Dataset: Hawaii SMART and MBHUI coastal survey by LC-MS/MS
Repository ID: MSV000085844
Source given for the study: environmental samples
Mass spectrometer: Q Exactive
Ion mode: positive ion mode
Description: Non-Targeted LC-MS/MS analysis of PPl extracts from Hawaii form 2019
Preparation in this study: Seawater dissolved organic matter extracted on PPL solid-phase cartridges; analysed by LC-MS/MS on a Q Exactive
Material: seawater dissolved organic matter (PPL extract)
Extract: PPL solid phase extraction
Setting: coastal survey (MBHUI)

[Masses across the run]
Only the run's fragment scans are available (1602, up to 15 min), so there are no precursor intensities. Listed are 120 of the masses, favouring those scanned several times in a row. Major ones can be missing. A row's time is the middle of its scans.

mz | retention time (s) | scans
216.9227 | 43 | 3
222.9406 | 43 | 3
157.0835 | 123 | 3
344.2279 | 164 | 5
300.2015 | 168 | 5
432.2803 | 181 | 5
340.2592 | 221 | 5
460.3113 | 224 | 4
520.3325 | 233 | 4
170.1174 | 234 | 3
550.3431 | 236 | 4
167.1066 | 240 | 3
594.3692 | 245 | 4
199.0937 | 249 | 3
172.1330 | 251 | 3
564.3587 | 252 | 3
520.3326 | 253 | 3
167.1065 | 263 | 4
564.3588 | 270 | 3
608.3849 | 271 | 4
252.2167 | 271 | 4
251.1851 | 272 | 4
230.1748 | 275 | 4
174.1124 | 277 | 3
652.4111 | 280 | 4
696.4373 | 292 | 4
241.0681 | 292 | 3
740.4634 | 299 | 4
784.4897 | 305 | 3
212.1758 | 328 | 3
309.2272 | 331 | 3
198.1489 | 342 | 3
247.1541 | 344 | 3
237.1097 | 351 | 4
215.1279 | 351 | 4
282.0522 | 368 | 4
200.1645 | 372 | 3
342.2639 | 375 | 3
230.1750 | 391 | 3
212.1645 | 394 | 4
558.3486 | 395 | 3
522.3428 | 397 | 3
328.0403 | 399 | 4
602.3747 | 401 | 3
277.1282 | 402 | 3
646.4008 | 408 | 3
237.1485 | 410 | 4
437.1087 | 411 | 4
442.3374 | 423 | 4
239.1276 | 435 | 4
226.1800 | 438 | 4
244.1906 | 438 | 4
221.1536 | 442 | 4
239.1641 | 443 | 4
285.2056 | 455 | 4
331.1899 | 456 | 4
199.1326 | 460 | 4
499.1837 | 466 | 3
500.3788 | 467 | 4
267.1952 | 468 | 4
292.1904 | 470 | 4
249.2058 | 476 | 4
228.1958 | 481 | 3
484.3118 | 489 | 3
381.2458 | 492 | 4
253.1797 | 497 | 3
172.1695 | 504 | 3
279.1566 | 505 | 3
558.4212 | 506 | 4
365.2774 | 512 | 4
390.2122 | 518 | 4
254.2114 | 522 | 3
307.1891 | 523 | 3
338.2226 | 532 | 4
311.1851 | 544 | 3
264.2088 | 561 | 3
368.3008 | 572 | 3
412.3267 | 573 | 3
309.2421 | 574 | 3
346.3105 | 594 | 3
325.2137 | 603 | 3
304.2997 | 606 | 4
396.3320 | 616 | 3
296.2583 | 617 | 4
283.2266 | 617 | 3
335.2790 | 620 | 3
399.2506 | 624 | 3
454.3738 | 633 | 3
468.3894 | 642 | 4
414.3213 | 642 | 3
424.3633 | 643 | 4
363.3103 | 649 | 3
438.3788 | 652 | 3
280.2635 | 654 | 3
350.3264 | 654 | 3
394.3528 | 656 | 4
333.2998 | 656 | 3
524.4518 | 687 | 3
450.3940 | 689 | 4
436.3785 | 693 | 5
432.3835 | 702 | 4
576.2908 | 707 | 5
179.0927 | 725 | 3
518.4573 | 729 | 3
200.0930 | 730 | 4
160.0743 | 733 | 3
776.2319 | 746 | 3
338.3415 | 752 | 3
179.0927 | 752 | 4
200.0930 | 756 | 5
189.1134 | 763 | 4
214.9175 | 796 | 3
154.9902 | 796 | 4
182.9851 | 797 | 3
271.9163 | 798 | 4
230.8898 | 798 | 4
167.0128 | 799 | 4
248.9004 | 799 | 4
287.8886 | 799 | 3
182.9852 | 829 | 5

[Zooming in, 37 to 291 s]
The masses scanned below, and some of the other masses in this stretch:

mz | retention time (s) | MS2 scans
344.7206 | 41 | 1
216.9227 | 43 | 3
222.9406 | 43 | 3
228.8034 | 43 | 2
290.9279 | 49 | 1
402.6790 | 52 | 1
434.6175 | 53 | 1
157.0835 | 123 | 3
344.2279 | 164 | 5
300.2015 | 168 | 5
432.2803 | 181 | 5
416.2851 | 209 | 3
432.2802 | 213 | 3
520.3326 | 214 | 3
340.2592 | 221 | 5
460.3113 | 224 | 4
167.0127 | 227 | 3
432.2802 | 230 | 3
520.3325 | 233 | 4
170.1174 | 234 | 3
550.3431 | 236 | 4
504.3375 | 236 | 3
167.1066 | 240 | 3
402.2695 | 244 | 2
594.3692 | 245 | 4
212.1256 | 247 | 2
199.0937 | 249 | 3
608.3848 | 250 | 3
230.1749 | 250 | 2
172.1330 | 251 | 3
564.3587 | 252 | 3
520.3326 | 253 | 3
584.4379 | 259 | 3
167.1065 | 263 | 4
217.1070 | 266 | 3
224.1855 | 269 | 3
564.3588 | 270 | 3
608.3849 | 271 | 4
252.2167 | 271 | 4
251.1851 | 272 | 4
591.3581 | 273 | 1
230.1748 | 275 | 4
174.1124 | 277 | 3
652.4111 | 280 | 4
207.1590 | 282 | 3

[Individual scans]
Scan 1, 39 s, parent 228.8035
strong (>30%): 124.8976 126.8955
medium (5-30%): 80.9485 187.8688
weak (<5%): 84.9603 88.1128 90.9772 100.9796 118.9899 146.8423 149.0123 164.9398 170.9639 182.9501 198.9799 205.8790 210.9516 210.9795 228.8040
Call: Likely inorganic or metal-containing ion. Estimated probability 0.80.

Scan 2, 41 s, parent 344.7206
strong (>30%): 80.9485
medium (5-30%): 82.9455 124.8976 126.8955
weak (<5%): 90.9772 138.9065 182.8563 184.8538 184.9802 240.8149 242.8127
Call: Likely inorganic or metal-containing ion. Estimated probability 0.80.

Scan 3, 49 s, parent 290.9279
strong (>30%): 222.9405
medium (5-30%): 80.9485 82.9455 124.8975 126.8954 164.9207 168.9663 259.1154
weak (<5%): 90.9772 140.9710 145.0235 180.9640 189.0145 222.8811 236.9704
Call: Likely inorganic or metal-containing ion. Estimated probability 0.80.

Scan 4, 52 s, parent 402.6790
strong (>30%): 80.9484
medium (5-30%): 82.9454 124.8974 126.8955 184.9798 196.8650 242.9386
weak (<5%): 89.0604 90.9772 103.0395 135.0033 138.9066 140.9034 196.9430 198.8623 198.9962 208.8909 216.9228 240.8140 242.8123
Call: Likely inorganic or metal-containing ion. Estimated probability 0.80.

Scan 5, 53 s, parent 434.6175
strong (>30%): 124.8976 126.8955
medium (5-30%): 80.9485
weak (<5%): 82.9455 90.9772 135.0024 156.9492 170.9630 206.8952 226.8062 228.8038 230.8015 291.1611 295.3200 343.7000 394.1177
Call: Likely inorganic or metal-containing ion. Estimated probability 0.80.

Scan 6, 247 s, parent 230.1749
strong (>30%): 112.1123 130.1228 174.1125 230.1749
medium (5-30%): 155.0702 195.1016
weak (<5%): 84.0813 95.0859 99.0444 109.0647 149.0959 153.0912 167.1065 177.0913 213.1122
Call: Likely Icaridin, CCC(C)OC(=O)N1CCCCC1CCO (C12H23NO3, [M+H]+). Estimated probability 0.81.
Structure candidates for C12H23NO3 [M+H]+, most likely first: Icaridin, CCC(C)OC(=O)N1CCCCC1CCO (0.81); not listed (0.19)
Fragment ions: 112.1123 = C7H14N+ loss of C5H10O3; 130.1228 = C7H16NO+ loss of C5H8O2; 174.1125 = C8H16NO3+ loss of C4H8; 230.1749 = precursor

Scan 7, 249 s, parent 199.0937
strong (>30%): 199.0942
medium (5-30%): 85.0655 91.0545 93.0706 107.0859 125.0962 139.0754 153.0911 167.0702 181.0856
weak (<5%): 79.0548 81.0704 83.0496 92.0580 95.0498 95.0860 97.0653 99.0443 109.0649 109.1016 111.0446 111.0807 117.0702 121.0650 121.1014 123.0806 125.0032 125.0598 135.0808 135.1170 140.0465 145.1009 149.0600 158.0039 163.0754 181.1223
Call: Ion formula probably C8H16NaO4+. A better scan would help confirm this. Estimated probability 0.74.
Fragment ions: 79.0548 = C6H7+; 81.0704 = C6H9+; 83.0496 = C5H7O+; 85.0655 = C5H9O+ loss of C3H7NaO3; 91.0545 = C7H7+; 93.0706 = C7H9+; 95.0498 = C6H7O+; 95.0860 = C7H11+; 97.0653 = C6H9O+; 99.0443 = C5H7O2+; 107.0859 = C8H11+; 109.0649 = C7H9O+; 111.0446 = C6H7O2+; 111.0807 = C7H11O+; 121.0650 = C8H9O+; 123.0806 = C8H11O+; 125.0598 = C7H9O2+; 125.0962 = C8H13O+; 139.0754 = C8H11O2+; 199.0942 = precursor

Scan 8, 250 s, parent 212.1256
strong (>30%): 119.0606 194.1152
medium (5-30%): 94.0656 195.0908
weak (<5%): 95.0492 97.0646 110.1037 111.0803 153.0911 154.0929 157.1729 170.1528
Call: Mass differences fit H2O to 194.1152. No formula scored well. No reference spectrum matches.

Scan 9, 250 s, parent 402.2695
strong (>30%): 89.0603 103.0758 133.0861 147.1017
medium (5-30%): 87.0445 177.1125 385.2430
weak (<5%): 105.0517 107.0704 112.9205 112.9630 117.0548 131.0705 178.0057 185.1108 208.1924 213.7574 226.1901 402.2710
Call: Likely COCCOCCOCCOCCOCCOCCOCCOCCO (C17H36O9, [M+NH4]+). Estimated probability 0.76.
Structure candidates for C17H36O9 [M+NH4]+, most likely first: COCCOCCOCCOCCOCCOCCOCCOCCO (0.76); not listed (0.24)
Fragment ions: 87.0445 = C4H7O2+; 89.0603 = C4H9O2+; 103.0758 = C5H11O2+; 133.0861 = C6H13O3+; 147.1017 = C7H15O3+; 177.1125 = C8H17O4+; 402.2710 = precursor

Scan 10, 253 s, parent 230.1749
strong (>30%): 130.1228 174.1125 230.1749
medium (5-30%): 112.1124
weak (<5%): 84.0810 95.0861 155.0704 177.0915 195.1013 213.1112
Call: Likely Icaridin, CCC(C)OC(=O)N1CCCCC1CCO (C12H23NO3, [M+H]+). Estimated probability 0.81.
Structure candidates for C12H23NO3 [M+H]+, most likely first: Icaridin, CCC(C)OC(=O)N1CCCCC1CCO (0.81); not listed (0.19)
Fragment ions: 112.1124 = C7H14N+ loss of C5H10O3; 130.1228 = C7H16NO+ loss of C5H8O2; 174.1125 = C8H16NO3+ loss of C4H8; 230.1749 = precursor

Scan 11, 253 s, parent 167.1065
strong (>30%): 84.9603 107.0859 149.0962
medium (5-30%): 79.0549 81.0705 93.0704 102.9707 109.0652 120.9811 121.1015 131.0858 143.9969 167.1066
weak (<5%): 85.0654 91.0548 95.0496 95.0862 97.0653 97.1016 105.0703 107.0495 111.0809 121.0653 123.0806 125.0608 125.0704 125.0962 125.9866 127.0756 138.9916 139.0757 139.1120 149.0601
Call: C10H15O2+; most likely C10H14O2 as [M+H]+. No structure assigned.

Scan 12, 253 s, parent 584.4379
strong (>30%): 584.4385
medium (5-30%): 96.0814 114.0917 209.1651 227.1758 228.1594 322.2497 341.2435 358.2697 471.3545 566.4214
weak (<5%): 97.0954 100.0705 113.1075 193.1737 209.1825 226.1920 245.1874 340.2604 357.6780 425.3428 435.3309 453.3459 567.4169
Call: Likely NCCCCCC(=O)NCCCCCC(=O)NCCCCCC(=O)NCCCCCC(=O)NCCCCCC(=O)O (C30H57N5O6, [M+H]+). Estimated probability 0.80.
Structure candidates for C30H57N5O6 [M+H]+, most likely first: NCCCCCC(=O)NCCCCCC(=O)NCCCCCC(=O)NCCCCCC(=O)NCCCCCC(=O)O (0.80); not listed (0.20)
Fragment ions: 96.0814 = C6H10N+; 113.1075 = C6H13N2+; 114.0917 = C6H12NO+; 209.1651 = C12H21N2O+; 226.1920 = C12H24N3O+; 227.1758 = C12H23N2O2+; 228.1594 = C12H22NO3+; 245.1874 = C12H25N2O3+; 322.2497 = C18H32N3O2+; 340.2604 = C18H34N3O3+; 341.2435 = C16H31N5O3+•; 453.3459 = C24H45N4O4+ loss of C6H13NO2; 471.3545 = C24H47N4O5+ loss of C6H11NO; 584.4385 = precursor

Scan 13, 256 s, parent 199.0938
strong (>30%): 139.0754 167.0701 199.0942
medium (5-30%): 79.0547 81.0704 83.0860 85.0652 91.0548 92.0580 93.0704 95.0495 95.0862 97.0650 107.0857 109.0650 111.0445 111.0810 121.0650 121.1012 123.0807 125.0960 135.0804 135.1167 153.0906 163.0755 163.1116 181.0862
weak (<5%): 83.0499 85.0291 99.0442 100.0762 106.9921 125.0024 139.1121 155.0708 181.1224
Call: Ion formula probably C8H16NaO4+. Estimated probability 0.75.
Fragment ions: 79.0547 = C6H7+; 81.0704 = C6H9+; 83.0499 = C5H7O+; 83.0860 = C6H11+ loss of C2H5NaO4; 85.0291 = C4H5O2+; 85.0652 = C5H9O+ loss of C3H7NaO3; 91.0548 = C7H7+; 93.0704 = C7H9+; 95.0495 = C6H7O+; 95.0862 = C7H11+; 97.0650 = C6H9O+; 99.0442 = C5H7O2+; 107.0857 = C8H11+; 109.0650 = C7H9O+; 111.0445 = C6H7O2+; 111.0810 = C7H11O+; 121.0650 = C8H9O+; 123.0807 = C8H11O+; 125.0960 = C8H13O+; 139.0754 = C8H11O2+; 199.0942 = precursor

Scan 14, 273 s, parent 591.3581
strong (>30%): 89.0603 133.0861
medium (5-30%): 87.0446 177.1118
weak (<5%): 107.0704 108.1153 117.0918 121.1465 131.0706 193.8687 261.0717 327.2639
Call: Level 2: HO-PEG13-OH | C26H54O14 | [M+H]+ | OCCOCCOCCOCCOCCOCCOCCOCCOCCOCCOCCOCCOCCO.
Fragment ions: 87.0446 = C4H7O2+; 89.0603 = C4H9O2+; 117.0918 = C6H13O2+; 131.0706 = C6H11O3+; 133.0861 = C6H13O3+; 177.1118 = C8H17O4+

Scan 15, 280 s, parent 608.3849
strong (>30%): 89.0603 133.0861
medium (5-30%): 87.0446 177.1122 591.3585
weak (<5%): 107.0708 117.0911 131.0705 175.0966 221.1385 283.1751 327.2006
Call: Comes out with scan 14, and the two masses fit one molecule, C26H54O14, as [M+H]+ there and [M+NH4]+ here. Level 3: C26H54O14 | [M+NH4]+ | HO-PEG13-OH or isomer | OCCOCCOCCOCCOCCOCCOCCOCCOCCOCCOCCOCCOCCO.
Fragment ions: 87.0446 = C4H7O2+; 89.0603 = C4H9O2+; 117.0911 = C6H13O2+; 133.0861 = C6H13O3+; 177.1122 = C8H17O4+; 221.1385 = C10H21O5+

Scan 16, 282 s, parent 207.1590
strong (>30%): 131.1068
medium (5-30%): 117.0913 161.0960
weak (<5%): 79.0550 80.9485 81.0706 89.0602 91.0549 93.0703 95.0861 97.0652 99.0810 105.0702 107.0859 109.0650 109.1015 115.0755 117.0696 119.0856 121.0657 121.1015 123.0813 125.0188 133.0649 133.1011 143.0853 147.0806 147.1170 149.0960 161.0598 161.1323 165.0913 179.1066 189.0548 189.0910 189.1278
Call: C10H23O4+; most likely C10H22O4 as [M+H]+. No structure assigned. Estimated probability 0.98. Likely class: Organooxygen compounds.
Fragment ions: 117.0913 = C6H13O2+ loss of C4H10O2; 131.1068 = C7H15O2+ loss of C3H8O2

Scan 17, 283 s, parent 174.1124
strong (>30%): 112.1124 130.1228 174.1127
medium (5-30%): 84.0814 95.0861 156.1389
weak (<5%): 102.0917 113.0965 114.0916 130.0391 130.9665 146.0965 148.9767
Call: The ion is C8H16NO3+. Possibly formed in the source. Estimated probability 1.00.
Fragment ions: 84.0814 = C5H10N+ loss of C3H6O3; 95.0861 = C7H11+ loss of CH5NO3; 112.1124 = C7H14N+ loss of CH2O3; 114.0916 = C6H12NO+ loss of C2H4O2; 130.1228 = C7H16NO+ loss of CO2; 174.1127 = precursor

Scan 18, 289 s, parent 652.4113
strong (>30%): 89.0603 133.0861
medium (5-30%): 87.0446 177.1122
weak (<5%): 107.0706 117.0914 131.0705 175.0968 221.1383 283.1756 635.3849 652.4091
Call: Level 3: C28H58O15 | [M+NH4]+ | HO-PEG14-OH or isomer | C(COCCOCCOCCOCCOCCOCCOCCOCCOCCOCCOCCOCCO)OCCO.
Fragment ions: 87.0446 = C4H7O2+; 89.0603 = C4H9O2+; 117.0914 = C6H13O2+; 131.0705 = C6H11O3+; 133.0861 = C6H13O3+; 175.0968 = C8H15O4+; 177.1122 = C8H17O4+; 221.1383 = C10H21O5+; 652.4091 = precursor

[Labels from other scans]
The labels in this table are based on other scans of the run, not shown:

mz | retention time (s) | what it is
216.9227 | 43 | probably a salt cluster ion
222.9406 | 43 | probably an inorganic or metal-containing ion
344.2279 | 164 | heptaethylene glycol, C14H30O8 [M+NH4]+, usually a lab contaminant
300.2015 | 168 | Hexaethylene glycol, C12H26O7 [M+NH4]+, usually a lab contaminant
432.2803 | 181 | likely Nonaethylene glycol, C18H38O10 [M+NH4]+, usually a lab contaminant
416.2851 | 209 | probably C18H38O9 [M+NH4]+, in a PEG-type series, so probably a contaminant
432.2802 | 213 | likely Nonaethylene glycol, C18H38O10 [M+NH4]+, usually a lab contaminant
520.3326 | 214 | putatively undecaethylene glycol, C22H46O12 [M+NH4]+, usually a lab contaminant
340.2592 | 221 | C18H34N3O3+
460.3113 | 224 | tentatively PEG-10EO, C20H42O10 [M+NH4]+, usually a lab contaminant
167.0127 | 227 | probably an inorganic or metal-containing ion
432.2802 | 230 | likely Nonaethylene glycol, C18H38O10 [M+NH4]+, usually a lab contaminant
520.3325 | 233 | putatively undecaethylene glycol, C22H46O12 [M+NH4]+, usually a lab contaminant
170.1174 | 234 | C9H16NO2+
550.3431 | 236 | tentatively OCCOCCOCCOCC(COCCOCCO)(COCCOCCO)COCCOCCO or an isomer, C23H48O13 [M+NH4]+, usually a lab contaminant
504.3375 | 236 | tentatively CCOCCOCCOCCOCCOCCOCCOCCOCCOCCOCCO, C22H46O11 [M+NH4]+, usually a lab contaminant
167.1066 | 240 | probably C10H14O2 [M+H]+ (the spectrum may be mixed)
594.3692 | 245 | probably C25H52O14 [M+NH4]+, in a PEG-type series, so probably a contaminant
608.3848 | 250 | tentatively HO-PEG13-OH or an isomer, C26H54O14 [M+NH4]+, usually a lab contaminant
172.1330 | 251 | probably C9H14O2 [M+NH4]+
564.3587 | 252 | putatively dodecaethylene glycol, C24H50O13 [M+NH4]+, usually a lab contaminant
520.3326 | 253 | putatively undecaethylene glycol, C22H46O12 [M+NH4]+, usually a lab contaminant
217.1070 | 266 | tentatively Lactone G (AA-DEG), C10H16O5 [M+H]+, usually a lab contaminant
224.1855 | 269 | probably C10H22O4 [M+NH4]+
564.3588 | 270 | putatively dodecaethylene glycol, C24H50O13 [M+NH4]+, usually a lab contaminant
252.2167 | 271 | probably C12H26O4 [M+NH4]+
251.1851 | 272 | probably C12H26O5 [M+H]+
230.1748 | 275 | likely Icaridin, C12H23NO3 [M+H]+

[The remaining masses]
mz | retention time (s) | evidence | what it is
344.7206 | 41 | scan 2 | probably an inorganic or metal-containing ion
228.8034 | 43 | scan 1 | probably an inorganic or metal-containing ion
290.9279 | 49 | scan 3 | probably an inorganic or metal-containing ion
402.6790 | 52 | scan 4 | probably an inorganic or metal-containing ion
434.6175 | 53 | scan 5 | probably an inorganic or metal-containing ion
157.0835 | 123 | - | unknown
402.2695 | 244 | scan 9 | likely COCCOCCOCCOCCOCCOCCOCCOCCO, C17H36O9 [M+NH4]+, usually a lab contaminant
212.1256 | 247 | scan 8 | unknown
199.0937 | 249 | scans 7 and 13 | tentatively C8H16NaO4+
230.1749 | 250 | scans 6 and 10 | likely Icaridin, C12H23NO3 [M+H]+
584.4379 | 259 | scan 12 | likely NCCCCCC(=O)NCCCCCC(=O)NCCCCCC(=O)NCCCCCC(=O)NCCCCCC(=O)O, C30H57N5O6 [M+H]+, usually a lab contaminant
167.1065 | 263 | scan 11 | probably C10H14O2 [M+H]+
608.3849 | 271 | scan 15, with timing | probably [M+NH4]+ of the molecule that gives 591.3581 (putatively HO-PEG13-OH), usually a lab contaminant
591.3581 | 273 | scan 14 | putatively HO-PEG13-OH, C26H54O14 [M+H]+, usually a lab contaminant
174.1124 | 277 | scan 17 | C8H16NO3+
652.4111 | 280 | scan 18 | tentatively HO-PEG14-OH or an isomer, C28H58O15 [M+NH4]+, usually a lab contaminant
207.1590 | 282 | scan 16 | probably C10H22O4 [M+H]+

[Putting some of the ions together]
- At 273 s, 2 masses probably come from one molecule, putatively HO-PEG13-OH (C26H54O14), usually a lab contaminant: 591.3581 [M+H]+ and 608.3849 [M+NH4]+.